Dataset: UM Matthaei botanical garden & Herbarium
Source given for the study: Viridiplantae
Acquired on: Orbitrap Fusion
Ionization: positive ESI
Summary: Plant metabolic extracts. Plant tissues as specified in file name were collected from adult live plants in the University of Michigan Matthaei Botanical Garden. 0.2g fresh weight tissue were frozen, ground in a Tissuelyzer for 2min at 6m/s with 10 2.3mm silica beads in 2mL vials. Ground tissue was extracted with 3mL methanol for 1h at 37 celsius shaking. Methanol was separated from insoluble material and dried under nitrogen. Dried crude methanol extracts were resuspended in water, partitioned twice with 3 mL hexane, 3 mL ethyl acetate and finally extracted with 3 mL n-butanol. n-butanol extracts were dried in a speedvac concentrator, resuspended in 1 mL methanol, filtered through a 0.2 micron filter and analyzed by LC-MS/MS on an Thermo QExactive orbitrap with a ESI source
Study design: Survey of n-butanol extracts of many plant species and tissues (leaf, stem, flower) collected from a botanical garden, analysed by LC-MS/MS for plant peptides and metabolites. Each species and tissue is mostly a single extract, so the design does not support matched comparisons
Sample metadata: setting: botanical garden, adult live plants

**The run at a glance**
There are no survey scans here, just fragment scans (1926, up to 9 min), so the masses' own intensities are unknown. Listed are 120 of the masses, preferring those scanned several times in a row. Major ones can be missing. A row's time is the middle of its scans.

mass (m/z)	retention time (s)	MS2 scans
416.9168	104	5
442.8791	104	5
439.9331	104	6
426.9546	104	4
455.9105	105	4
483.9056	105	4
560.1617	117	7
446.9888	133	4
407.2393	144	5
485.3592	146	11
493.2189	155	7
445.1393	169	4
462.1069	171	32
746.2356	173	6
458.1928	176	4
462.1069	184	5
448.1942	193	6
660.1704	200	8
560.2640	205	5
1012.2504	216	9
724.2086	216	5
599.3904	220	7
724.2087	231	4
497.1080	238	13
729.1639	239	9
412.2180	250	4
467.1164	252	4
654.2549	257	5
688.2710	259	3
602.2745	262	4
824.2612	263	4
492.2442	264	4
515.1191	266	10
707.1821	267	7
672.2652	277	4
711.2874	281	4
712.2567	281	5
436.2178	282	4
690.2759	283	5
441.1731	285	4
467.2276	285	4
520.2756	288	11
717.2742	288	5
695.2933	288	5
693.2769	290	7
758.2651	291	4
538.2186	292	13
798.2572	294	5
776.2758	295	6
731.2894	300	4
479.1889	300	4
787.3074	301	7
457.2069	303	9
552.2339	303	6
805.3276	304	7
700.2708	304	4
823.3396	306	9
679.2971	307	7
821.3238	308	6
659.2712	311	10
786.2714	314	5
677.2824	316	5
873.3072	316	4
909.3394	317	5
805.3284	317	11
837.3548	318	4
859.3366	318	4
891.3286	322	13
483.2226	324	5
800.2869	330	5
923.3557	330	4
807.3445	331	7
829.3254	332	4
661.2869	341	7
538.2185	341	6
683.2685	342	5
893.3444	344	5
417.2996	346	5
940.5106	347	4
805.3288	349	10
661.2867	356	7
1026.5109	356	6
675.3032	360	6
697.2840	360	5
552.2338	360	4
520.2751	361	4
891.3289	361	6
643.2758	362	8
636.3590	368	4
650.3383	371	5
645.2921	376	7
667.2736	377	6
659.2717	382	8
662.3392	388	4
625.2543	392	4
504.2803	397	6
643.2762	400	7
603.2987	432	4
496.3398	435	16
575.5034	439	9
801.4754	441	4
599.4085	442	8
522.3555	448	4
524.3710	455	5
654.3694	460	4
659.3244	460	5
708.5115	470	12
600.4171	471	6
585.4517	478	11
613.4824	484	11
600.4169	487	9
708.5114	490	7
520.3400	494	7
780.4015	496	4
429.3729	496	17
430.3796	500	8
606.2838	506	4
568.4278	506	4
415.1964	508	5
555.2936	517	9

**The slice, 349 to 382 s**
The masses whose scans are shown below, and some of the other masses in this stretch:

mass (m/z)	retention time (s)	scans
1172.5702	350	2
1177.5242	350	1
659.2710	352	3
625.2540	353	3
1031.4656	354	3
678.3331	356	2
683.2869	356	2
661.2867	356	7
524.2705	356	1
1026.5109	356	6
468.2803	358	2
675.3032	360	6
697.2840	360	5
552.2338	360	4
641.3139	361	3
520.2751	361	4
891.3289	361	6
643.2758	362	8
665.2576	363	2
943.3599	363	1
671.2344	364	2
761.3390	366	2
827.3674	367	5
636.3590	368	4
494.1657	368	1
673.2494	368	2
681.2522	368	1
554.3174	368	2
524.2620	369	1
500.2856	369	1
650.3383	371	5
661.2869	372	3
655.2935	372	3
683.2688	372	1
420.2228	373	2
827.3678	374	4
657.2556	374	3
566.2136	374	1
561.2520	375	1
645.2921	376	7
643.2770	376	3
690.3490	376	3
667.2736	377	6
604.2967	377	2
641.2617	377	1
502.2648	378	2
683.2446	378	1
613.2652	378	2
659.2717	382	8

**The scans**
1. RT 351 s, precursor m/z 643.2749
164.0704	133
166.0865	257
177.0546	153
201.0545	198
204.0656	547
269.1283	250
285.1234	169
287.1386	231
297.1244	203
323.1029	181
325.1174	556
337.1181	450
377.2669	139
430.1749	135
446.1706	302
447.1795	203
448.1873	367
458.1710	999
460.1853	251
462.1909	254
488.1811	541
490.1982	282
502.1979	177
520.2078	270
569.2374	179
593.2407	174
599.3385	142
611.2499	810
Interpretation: [M+H]+ of C35H38N4O8; probably Ep-PxB-6, C=CC1=C(C)C(=Cc2[nH]c(C3c4[nH]c(Cc5[nH]c(C=O)c(C)c5CCO)c(C)c4C(=O)C3C(=O)OC)c(CCC(=O)O)c2C)NC1=O or a near isomer. (p = 0.86). Class: Tetrapyrroles and derivatives.
Peak assignments:
- 164.0704 C9H10NO2+
- 166.0865 C9H12NO2+
- 177.0546 C10H9O3+
- 201.0545 C12H9O3+
- 204.0656 C11H10NO3+
- 269.1283 C16H17N2O2+
- 285.1234 C16H17N2O3+
- 287.1386 C16H19N2O3+
- 297.1244 C17H17N2O3+
- 323.1029 C18H15N2O4+
- 337.1181 C19H17N2O4+
- 430.1749 C22H26N2O7+•
- 446.1706 C25H24N3O5+
- 448.1873 C25H26N3O5+
- 458.1710 C26H24N3O5+
- 460.1853 C23H28N2O8+•
- 462.1909 C27H28NO6+
- 488.1811 C27H26N3O6+
- 490.1982 C27H28N3O6+
- 502.1979 C28H28N3O6+
- 520.2078 C28H30N3O7+
- 593.2407 C34H33N4O6+
- 611.2499 C34H35N4O7+
Structure candidates for C35H38N4O8 [M+H]+, most likely first:
- Ep-PxB-6, C=CC1=C(C)C(=Cc2[nH]c(C3c4[nH]c(Cc5[nH]c(C=O)c(C)c5CCO)c(C)c4C(=O)C3C(=O)OC)c(CCC(=O)O)c2C)NC1=O (0.32)
- none of these (0.68)

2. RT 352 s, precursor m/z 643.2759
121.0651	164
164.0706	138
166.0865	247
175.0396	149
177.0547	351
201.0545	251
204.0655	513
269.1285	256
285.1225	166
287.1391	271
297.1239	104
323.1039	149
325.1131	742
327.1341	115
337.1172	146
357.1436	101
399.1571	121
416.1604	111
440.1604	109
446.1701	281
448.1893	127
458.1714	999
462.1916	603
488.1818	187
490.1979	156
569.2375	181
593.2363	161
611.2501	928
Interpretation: Likely formula C35H38N4O8 ([M+H]+, ion C35H39N4O8+). (p = 0.97). Class: Tetrapyrroles and derivatives.
Peak assignments:
- 121.0651 C8H9O+
- 164.0706 C9H10NO2+
- 166.0865 C9H12NO2+
- 175.0396 C10H7O3+
- 177.0547 C10H9O3+
- 201.0545 C12H9O3+
- 204.0655 C11H10NO3+
- 269.1285 C16H17N2O2+
- 287.1391 C16H19N2O3+
- 297.1239 C17H17N2O3+
- 323.1039 C18H15N2O4+
- 327.1341 C18H19N2O4+
- 399.1571 C24H21N3O3+•
- 416.1604 C24H22N3O4+
- 440.1604 C26H22N3O4+
- 446.1701 C22H26N2O8+•
- 458.1714 C26H24N3O5+
- 462.1916 C27H28NO6+
- 488.1818 C27H26N3O6+
- 490.1979 C27H28N3O6+
- 611.2501 C34H35N4O7+
Structure candidates for C35H38N4O8 [M+H]+, most likely first:
- Ep-PxB-6, C=CC1=C(C)C(=Cc2[nH]c(C3c4[nH]c(Cc5[nH]c(C=O)c(C)c5CCO)c(C)c4C(=O)C3C(=O)OC)c(CCC(=O)O)c2C)NC1=O (0.29)
- none of these (0.71)

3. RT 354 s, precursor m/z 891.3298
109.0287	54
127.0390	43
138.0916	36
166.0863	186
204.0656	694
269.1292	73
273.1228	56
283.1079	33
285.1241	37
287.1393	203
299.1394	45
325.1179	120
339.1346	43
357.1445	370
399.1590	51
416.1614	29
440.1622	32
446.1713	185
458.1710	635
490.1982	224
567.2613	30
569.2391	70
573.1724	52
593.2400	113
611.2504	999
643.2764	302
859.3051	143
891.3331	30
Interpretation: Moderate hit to Ep-PxB-4, C=CC1=C(C)C(=Cc2[nH]c(C3c4[nH]c(Cc5[nH]c(C=O)c(C)c5CCOC5OC(COC(=O)CC(=O)O)C(O)C(O)C5O)c(C)c4C(=O)C3C(=O)OC)c(CCC(=O)O)c2C)NC1=O; C44H50N4O16 as [M+H]+. The formula is firmer than the structure.
Peak assignments:
- 127.0390 C6H7O3+
- 138.0916 C8H12NO+
- 166.0863 C9H12NO2+
- 204.0656 C11H10NO3+
- 269.1292 C16H17N2O2+
- 273.1228 C15H17N2O3+
- 283.1079 C16H15N2O3+
- 287.1393 C16H19N2O3+
- 325.1179 C18H17N2O4+
- 357.1445 C19H21N2O5+
- 399.1590 C26H23O4+
- 416.1614 C24H22N3O4+
- 446.1713 C25H24N3O5+
- 458.1710 C26H24N3O5+
- 490.1982 C27H28N3O6+
- 573.1724 C27H29N2O12+
- 859.3051 C43H47N4O15+
- 891.3331 C44H51N4O16+ precursor

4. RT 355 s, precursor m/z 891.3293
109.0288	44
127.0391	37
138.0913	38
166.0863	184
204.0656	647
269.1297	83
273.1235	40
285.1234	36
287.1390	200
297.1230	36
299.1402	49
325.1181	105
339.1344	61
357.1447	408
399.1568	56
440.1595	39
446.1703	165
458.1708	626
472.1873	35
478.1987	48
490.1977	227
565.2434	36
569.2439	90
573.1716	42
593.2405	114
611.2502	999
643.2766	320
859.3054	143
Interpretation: [M+H]+ of C44H50N4O16. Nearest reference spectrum Ep-PxB-4, C=CC1=C(C)C(=Cc2[nH]c(C3c4[nH]c(Cc5[nH]c(C=O)c(C)c5CCOC5OC(COC(=O)CC(=O)O)C(O)C(O)C5O)c(C)c4C(=O)C3C(=O)OC)c(CCC(=O)O)c2C)NC1=O; the fit is partial, so an isomer is as likely.
Peak assignments:
- 127.0391 C6H7O3+
- 138.0913 C8H12NO+
- 166.0863 C9H12NO2+
- 204.0656 C11H10NO3+
- 269.1297 C16H17N2O2+
- 273.1235 C15H17N2O3+
- 287.1390 C16H19N2O3+
- 297.1230 C17H17N2O3+
- 325.1181 C18H17N2O4+
- 357.1447 C19H21N2O5+
- 399.1568 C21H23N2O6+
- 446.1703 C22H26N2O8+•
- 458.1708 C26H24N3O5+
- 490.1977 C27H28N3O6+
- 565.2434 C32H37O9+
- 573.1716 C27H29N2O12+
- 859.3054 C43H47N4O15+

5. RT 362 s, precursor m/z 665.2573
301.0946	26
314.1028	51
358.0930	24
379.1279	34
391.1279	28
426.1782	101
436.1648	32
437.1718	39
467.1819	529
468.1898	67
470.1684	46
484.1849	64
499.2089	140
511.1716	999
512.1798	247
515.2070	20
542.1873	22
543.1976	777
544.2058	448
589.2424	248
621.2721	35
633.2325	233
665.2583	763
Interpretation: Appears at about the same time as scan 1, and together they fit one molecule, C35H38N4O8, as [M+H]+ there and [M+Na]+ here. That would make the ion C35H38N4NaO8+.
Peak assignments:
- 314.1028 C17H16NO5+
- 426.1782 C24H25N3NaO3+
- 467.1819 C25H27N2O7+
- 468.1898 C26H27N3NaO4+
- 470.1684 C25H25N3NaO5+
- 484.1849 C26H27N3NaO5+
- 511.1716 C27H26N3NaO6+•
- 512.1798 C27H27N3NaO6+
- 543.1976 C28H30N3NaO7+•
- 544.2058 C28H31N3NaO7+
- 589.2424 C33H34N4NaO5+
- 633.2325 C34H34N4NaO7+
- 665.2583 C35H38N4NaO8+ precursor

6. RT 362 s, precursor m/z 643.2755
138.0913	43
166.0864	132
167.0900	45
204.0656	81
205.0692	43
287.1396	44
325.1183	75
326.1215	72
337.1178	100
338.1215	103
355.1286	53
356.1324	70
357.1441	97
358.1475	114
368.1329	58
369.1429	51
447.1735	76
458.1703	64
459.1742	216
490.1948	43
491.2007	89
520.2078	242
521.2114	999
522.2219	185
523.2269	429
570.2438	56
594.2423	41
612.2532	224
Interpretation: Best ion formula, uncertain: C35H39N4O8+. A better scan would help confirm this.

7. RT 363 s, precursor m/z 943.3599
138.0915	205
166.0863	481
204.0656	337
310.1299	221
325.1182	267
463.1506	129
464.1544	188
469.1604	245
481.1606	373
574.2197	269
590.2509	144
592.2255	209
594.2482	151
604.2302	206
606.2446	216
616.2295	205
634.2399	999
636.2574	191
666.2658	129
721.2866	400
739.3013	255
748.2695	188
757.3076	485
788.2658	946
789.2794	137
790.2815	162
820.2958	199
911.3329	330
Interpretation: Precursor loses CH4O to 911.3329. Small ions: 138.0915 C8H12NO+.

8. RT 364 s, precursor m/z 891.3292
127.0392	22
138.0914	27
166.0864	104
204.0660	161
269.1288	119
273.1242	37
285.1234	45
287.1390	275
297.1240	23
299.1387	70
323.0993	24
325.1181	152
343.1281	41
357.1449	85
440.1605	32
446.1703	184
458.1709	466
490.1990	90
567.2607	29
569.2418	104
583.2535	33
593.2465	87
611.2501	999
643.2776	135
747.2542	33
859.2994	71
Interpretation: [M+H]+ of C44H50N4O16; probably Ep-PxB-4, C=CC1=C(C)C(=Cc2[nH]c(C3c4[nH]c(Cc5[nH]c(C=O)c(C)c5CCOC5OC(COC(=O)CC(=O)O)C(O)C(O)C5O)c(C)c4C(=O)C3C(=O)OC)c(CCC(=O)O)c2C)NC1=O or a near isomer. (p = 0.81).
Peak assignments:
- 166.0864 C9H12NO2+
- 204.0660 C11H10NO3+
- 269.1288 C16H17N2O2+
- 285.1234 C16H17N2O3+
- 287.1390 C16H19N2O3+
- 299.1387 C17H19N2O3+
- 325.1181 C18H17N2O4+
- 357.1449 C19H21N2O5+
- 446.1703 C25H24N3O5+
- 458.1709 C26H24N3O5+
- 490.1990 C27H28N3O6+

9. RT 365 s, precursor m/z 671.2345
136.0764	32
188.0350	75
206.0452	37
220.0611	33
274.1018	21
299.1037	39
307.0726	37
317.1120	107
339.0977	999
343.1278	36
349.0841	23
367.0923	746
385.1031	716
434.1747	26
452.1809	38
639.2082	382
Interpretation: Best ion formula, uncertain: C35H35N4O10+. (p = 0.70).
Peak assignments:
- 188.0350 C10H6NO3+
- 317.1120 C13H19NO8+•
- 339.0977 C18H15N2O5+
- 367.0923 C19H15N2O6+
- 385.1031 C19H17N2O7+
- 639.2082 C34H31N4O9+

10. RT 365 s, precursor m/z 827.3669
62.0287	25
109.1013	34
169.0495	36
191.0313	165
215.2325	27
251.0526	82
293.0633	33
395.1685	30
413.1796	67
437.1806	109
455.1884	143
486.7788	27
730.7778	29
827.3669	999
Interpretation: Likely formula C38H60O18 ([M+Na]+, ion C38H60NaO18+). (p = 0.85).
Peak assignments:
- 109.1013 C8H13+
- 169.0495 C8H9O4+
- 191.0313 C8H8NaO4+
- 251.0526 C10H12NaO6+
- 293.0633 C12H14NaO7+
- 395.1685 C18H28NaO8+
- 413.1796 C18H30NaO9+
- 437.1806 C22H29O9+
- 455.1884 C20H32NaO10+
- 827.3669 C38H60NaO18+ precursor

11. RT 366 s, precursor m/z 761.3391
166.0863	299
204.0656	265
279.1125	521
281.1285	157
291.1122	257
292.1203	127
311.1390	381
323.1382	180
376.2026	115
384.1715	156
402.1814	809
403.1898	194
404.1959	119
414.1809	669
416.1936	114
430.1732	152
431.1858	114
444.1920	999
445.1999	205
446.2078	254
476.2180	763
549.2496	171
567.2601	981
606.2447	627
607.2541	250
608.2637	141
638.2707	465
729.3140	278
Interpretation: Precursor loses CH4O to 729.3140.

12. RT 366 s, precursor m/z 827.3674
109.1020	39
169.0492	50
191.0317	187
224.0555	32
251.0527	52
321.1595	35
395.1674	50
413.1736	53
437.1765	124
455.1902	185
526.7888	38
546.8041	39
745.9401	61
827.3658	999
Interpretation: Likely formula C38H60O18 ([M+Na]+, ion C38H60NaO18+). (p = 0.83).
Peak assignments:
- 109.1020 C8H13+
- 169.0492 C8H9O4+
- 191.0317 C8H8NaO4+
- 251.0527 C10H12NaO6+
- 395.1674 C18H28NaO8+
- 437.1765 C29H25O4+
- 455.1902 C20H32NaO10+
- 827.3658 C38H60NaO18+ precursor

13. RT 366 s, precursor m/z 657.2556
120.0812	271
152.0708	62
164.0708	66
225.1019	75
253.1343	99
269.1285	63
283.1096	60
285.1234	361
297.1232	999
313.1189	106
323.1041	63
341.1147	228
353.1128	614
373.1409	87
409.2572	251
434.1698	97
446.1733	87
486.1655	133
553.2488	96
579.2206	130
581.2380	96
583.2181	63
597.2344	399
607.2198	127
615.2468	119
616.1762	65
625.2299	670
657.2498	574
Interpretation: Precursor loses CH4O to 625.2299, C2H2O to 615.2468, C2H4O2 to 597.2344. Small ions: 152.0708 C8H10NO2+, 120.0812 C8H10N+.

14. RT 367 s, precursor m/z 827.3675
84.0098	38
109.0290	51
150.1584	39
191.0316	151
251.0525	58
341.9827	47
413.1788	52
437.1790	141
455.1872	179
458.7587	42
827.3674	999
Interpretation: Likely formula C38H60O18 ([M+Na]+, ion C38H60NaO18+). (p = 0.82).
Peak assignments:
- 109.0290 C6H5O2+
- 191.0316 C8H8NaO4+
- 251.0525 C10H12NaO6+
- 341.9827 C10H7NaO12+•
- 413.1788 C18H30NaO9+
- 437.1790 C20H30NaO9+
- 827.3674 C38H60NaO18+ precursor

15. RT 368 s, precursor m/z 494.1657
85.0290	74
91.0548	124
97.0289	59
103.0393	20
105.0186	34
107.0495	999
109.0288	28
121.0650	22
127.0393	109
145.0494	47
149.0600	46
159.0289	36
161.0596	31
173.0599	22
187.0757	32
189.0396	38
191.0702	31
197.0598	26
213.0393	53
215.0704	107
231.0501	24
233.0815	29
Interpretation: Likely formula C23H24O11 ([M+NH4]+, ion C23H28NO11+). (p = 0.98). Class: Organooxygen compounds.
Peak assignments:
- 85.0290 C4H5O2+
- 91.0548 C7H7+
- 97.0289 C5H5O2+
- 107.0495 C7H7O+
- 127.0393 C6H7O3+
- 145.0494 C6H9O4+
- 149.0600 C9H9O2+
- 213.0393 C9H9O6+
- 215.0704 C13H11O3+
Structure candidates for C23H24O11 [M+NH4]+, most likely first:
- O=C(O)CC(=O)OCC1OC(Oc2ccccc2COC(=O)c2ccccc2)C(O)C(O)C1O (in silico) (0.16)
- none of these (0.84)

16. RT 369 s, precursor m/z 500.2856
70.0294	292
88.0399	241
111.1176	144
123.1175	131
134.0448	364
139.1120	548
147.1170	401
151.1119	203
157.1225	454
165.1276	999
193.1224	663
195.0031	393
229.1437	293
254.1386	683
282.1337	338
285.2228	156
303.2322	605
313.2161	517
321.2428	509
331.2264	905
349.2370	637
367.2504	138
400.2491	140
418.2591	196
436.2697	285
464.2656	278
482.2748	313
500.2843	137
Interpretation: Composition C25H42NO9+; not identified further. (p = 0.93).
Peak assignments:
- 70.0294 C3H4NO+
- 88.0399 C3H6NO2+
- 111.1176 C8H15+
- 123.1175 C9H15+
- 134.0448 C4H8NO4+
- 139.1120 C9H15O+
- 147.1170 C11H15+
- 151.1119 C10H15O+
- 157.1225 C9H17O2+
- 165.1276 C11H17O+
- 193.1224 C12H17O2+
- 229.1437 C12H21O4+
- 254.1386 C13H20NO4+
- 282.1337 C14H20NO5+
- 303.2322 C20H31O2+
- 321.2428 C20H33O3+
- 331.2264 C21H31O3+
- 349.2370 C21H33O4+
- 367.2504 C24H33NO2+•
- 400.2491 C24H34NO4+
- 418.2591 C24H36NO5+
- 436.2697 C24H38NO6+
- 464.2656 C25H38NO7+
- 482.2748 C25H40NO8+
- 500.2843 C25H42NO9+ precursor

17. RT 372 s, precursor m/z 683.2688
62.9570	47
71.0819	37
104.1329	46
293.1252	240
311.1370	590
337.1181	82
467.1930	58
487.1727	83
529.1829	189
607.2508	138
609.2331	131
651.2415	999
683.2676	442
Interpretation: Likely formula C35H40N4O9 ([M+Na]+, ion C35H40N4NaO9+). (p = 0.92). Class: Tetrapyrroles and derivatives. This ion alone may not settle the call.
Peak assignments:
- 293.1252 C13H17N4O4+
- 311.1370 C16H20N2NaO3+
- 337.1181 C19H17N2O4+
- 467.1930 C24H27N4O6+
- 609.2331 C32H34N4NaO7+
- 651.2415 C34H36N4NaO8+
- 683.2676 C35H40N4NaO9+ precursor

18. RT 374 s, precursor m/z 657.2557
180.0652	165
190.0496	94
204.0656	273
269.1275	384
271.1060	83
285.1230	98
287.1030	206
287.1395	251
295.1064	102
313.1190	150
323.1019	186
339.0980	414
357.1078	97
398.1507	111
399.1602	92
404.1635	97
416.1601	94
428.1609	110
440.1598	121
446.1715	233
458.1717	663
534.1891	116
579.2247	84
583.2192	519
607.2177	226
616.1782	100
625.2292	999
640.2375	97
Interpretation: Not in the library, but it fragments like Ep-PxB-6 (C=CC1=C(C)C(=Cc2[nH]c(C3c4[nH]c(Cc5[nH]c(C=O)c(C)c5CCO)c(C)c4C(=O)C3C(=O)OC)c(CCC(=O)O)c2C)NC1=O) offset by +13.9793 = +O -H2. 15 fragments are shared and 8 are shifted. So [M+H]+ of C35H36N4O9. The formula is firmer than the structure.
Peak assignments:
- 180.0652 C9H10NO3+
- 190.0496 C10H8NO3+
- 204.0656 C11H10NO3+
- 285.1230 C16H17N2O3+
- 287.1030 C15H15N2O4+
- 287.1395 C16H19N2O3+
- 313.1190 C17H17N2O4+
- 339.0980 C18H15N2O5+
- 398.1507 C24H20N3O3+
- 416.1601 C24H22N3O4+
- 428.1609 C25H22N3O4+
- 440.1598 C26H22N3O4+
- 446.1715 C25H24N3O5+
- 458.1717 C26H24N3O5+
- 583.2192 C32H31N4O7+
- 607.2177 C34H31N4O7+
- 625.2292 C34H33N4O8+

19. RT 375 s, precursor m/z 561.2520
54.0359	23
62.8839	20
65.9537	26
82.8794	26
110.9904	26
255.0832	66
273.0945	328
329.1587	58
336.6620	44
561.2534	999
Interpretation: Best ion formula, uncertain: C24H42NaO13+. (p = 0.82).
Peak assignments:
- 273.0945 C10H18NaO7+
- 561.2534 C24H42NaO13+ precursor

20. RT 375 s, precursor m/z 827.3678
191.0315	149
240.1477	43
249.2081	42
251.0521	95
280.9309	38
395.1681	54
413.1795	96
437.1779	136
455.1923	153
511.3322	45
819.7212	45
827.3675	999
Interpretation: Likely formula C38H60O18 ([M+Na]+, ion C38H60NaO18+). (p = 0.82).
Peak assignments:
- 191.0315 C8H8NaO4+
- 251.0521 C10H12NaO6+
- 395.1681 C18H28NaO8+
- 413.1795 C18H30NaO9+
- 437.1779 C20H30NaO9+
- 455.1923 C22H31O10+
- 827.3675 C38H60NaO18+ precursor

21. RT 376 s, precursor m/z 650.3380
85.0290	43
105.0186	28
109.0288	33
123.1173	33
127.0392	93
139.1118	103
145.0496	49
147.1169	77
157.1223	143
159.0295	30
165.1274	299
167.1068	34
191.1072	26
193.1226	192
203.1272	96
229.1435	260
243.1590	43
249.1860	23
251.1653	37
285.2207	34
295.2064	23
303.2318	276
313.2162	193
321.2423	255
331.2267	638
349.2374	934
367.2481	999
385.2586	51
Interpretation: Likely formula C30H48O14 ([M+NH4]+, ion C30H52NO14+). (p = 0.80).
Peak assignments:
- 85.0290 C4H5O2+
- 127.0392 C6H7O3+
- 139.1118 C9H15O+
- 145.0496 C6H9O4+
- 147.1169 C11H15+
- 157.1223 C9H17O2+
- 165.1274 C11H17O+
- 193.1226 C12H17O2+
- 203.1272 C10H19O4+
- 229.1435 C12H21O4+
- 243.1590 C13H23O4+
- 303.2318 C20H31O2+
- 313.2162 C21H29O2+
- 321.2423 C20H33O3+
- 331.2267 C21H31O3+
- 349.2374 C21H33O4+
- 367.2481 C21H35O5+
- 385.2586 C21H37O6+

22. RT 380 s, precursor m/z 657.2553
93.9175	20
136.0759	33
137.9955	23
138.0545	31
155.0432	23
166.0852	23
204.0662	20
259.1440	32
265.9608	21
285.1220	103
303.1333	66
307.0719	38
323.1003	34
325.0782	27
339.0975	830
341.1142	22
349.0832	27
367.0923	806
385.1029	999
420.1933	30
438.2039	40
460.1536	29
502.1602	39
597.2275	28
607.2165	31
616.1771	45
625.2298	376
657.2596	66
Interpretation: Best ion formula, uncertain: C35H37N4O9+. (p = 0.77). Class: Tetrapyrroles and derivatives.
Peak assignments:
- 285.1220 C13H19NO6+•
- 339.0975 C18H15N2O5+
- 367.0923 C19H15N2O6+
- 385.1029 C19H17N2O7+
- 625.2298 C34H33N4O8+
- 657.2596 C35H37N4O9+ precursor

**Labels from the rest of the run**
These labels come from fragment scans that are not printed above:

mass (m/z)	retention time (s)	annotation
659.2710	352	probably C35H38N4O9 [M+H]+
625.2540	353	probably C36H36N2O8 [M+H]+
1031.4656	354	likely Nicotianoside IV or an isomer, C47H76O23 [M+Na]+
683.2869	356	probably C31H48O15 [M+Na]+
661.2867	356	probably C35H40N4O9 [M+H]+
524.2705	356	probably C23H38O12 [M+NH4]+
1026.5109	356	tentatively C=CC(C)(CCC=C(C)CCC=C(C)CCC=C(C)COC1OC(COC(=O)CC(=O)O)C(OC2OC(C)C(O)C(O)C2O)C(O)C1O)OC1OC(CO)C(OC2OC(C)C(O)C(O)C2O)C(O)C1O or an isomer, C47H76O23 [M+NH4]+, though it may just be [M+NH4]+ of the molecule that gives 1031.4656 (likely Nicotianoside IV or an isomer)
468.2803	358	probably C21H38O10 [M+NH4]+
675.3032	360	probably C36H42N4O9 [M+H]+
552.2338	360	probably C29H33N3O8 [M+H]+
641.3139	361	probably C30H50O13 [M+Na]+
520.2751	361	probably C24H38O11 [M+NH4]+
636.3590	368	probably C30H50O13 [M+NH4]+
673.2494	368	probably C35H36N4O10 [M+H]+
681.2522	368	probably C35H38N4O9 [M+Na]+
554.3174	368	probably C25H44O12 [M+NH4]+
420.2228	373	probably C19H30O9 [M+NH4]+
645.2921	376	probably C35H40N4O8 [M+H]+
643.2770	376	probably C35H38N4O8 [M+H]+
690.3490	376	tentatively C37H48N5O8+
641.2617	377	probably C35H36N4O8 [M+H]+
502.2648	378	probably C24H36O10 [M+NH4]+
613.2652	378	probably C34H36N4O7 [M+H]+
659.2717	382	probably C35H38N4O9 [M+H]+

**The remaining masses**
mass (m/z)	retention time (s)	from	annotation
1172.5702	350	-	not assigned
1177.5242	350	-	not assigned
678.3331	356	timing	probably [M+NH4]+ of the molecule that gives 683.2869 (C31H48O15)
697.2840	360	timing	probably [M+Na]+ of the molecule that gives 675.3032 (C36H42N4O9)
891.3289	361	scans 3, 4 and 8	likely Ep-PxB-4 or an isomer, C44H50N4O16 [M+H]+
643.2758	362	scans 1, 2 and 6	likely Ep-PxB-6 or an isomer, C35H38N4O8 [M+H]+
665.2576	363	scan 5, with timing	probably [M+Na]+ of the molecule that gives 643.2758 (likely Ep-PxB-6 or an isomer)
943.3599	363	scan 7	not assigned
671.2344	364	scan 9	tentatively C35H35N4O10+
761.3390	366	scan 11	not assigned
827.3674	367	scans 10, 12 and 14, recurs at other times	probably C38H60O18 [M+Na]+ (perhaps background, or a peak's tail)
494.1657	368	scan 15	probably C23H24O11 [M+NH4]+
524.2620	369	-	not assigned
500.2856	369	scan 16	C25H42NO9+
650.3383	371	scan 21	probably C30H48O14 [M+NH4]+
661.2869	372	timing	probably [M+H]+ of the molecule that gives 683.2688 (C35H40N4O9)
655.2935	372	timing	probably [M+Na]+ of the molecule that gives 650.3383 (C30H48O14)
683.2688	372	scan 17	probably C35H40N4O9 [M+Na]+
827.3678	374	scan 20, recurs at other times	probably C38H60O18 [M+Na]+ (perhaps background, or a peak's tail)
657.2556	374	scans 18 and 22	probably C35H36N4O9 [M+H]+
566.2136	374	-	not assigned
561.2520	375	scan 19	tentatively C24H42NaO13+
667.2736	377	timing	probably [M+Na]+ of the molecule that gives 645.2921 (C35H40N4O8)
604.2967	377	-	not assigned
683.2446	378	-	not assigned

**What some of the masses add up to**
- At 356 s, 2 masses probably come from one molecule, C31H48O15: 683.2869 [M+Na]+ and 678.3331 [M+NH4]+.
- At 360 s, 2 masses probably come from one molecule, C36H42N4O9: 675.3032 [M+H]+ and 697.2840 [M+Na]+.
- At 362 s, 2 masses probably come from one molecule, likely Ep-PxB-6 or an isomer (C35H38N4O8): 643.2758 [M+H]+ and 665.2576 [M+Na]+.
- At 371 s, 2 masses probably come from one molecule, C30H48O14: 650.3383 [M+NH4]+ and 655.2935 [M+Na]+.
- At 372 s, 2 masses probably come from one molecule, C35H40N4O9: 683.2688 [M+Na]+ and 661.2869 [M+H]+.
- At 376 s, 2 masses probably come from one molecule, C35H40N4O8: 645.2921 [M+H]+ and 667.2736 [M+Na]+.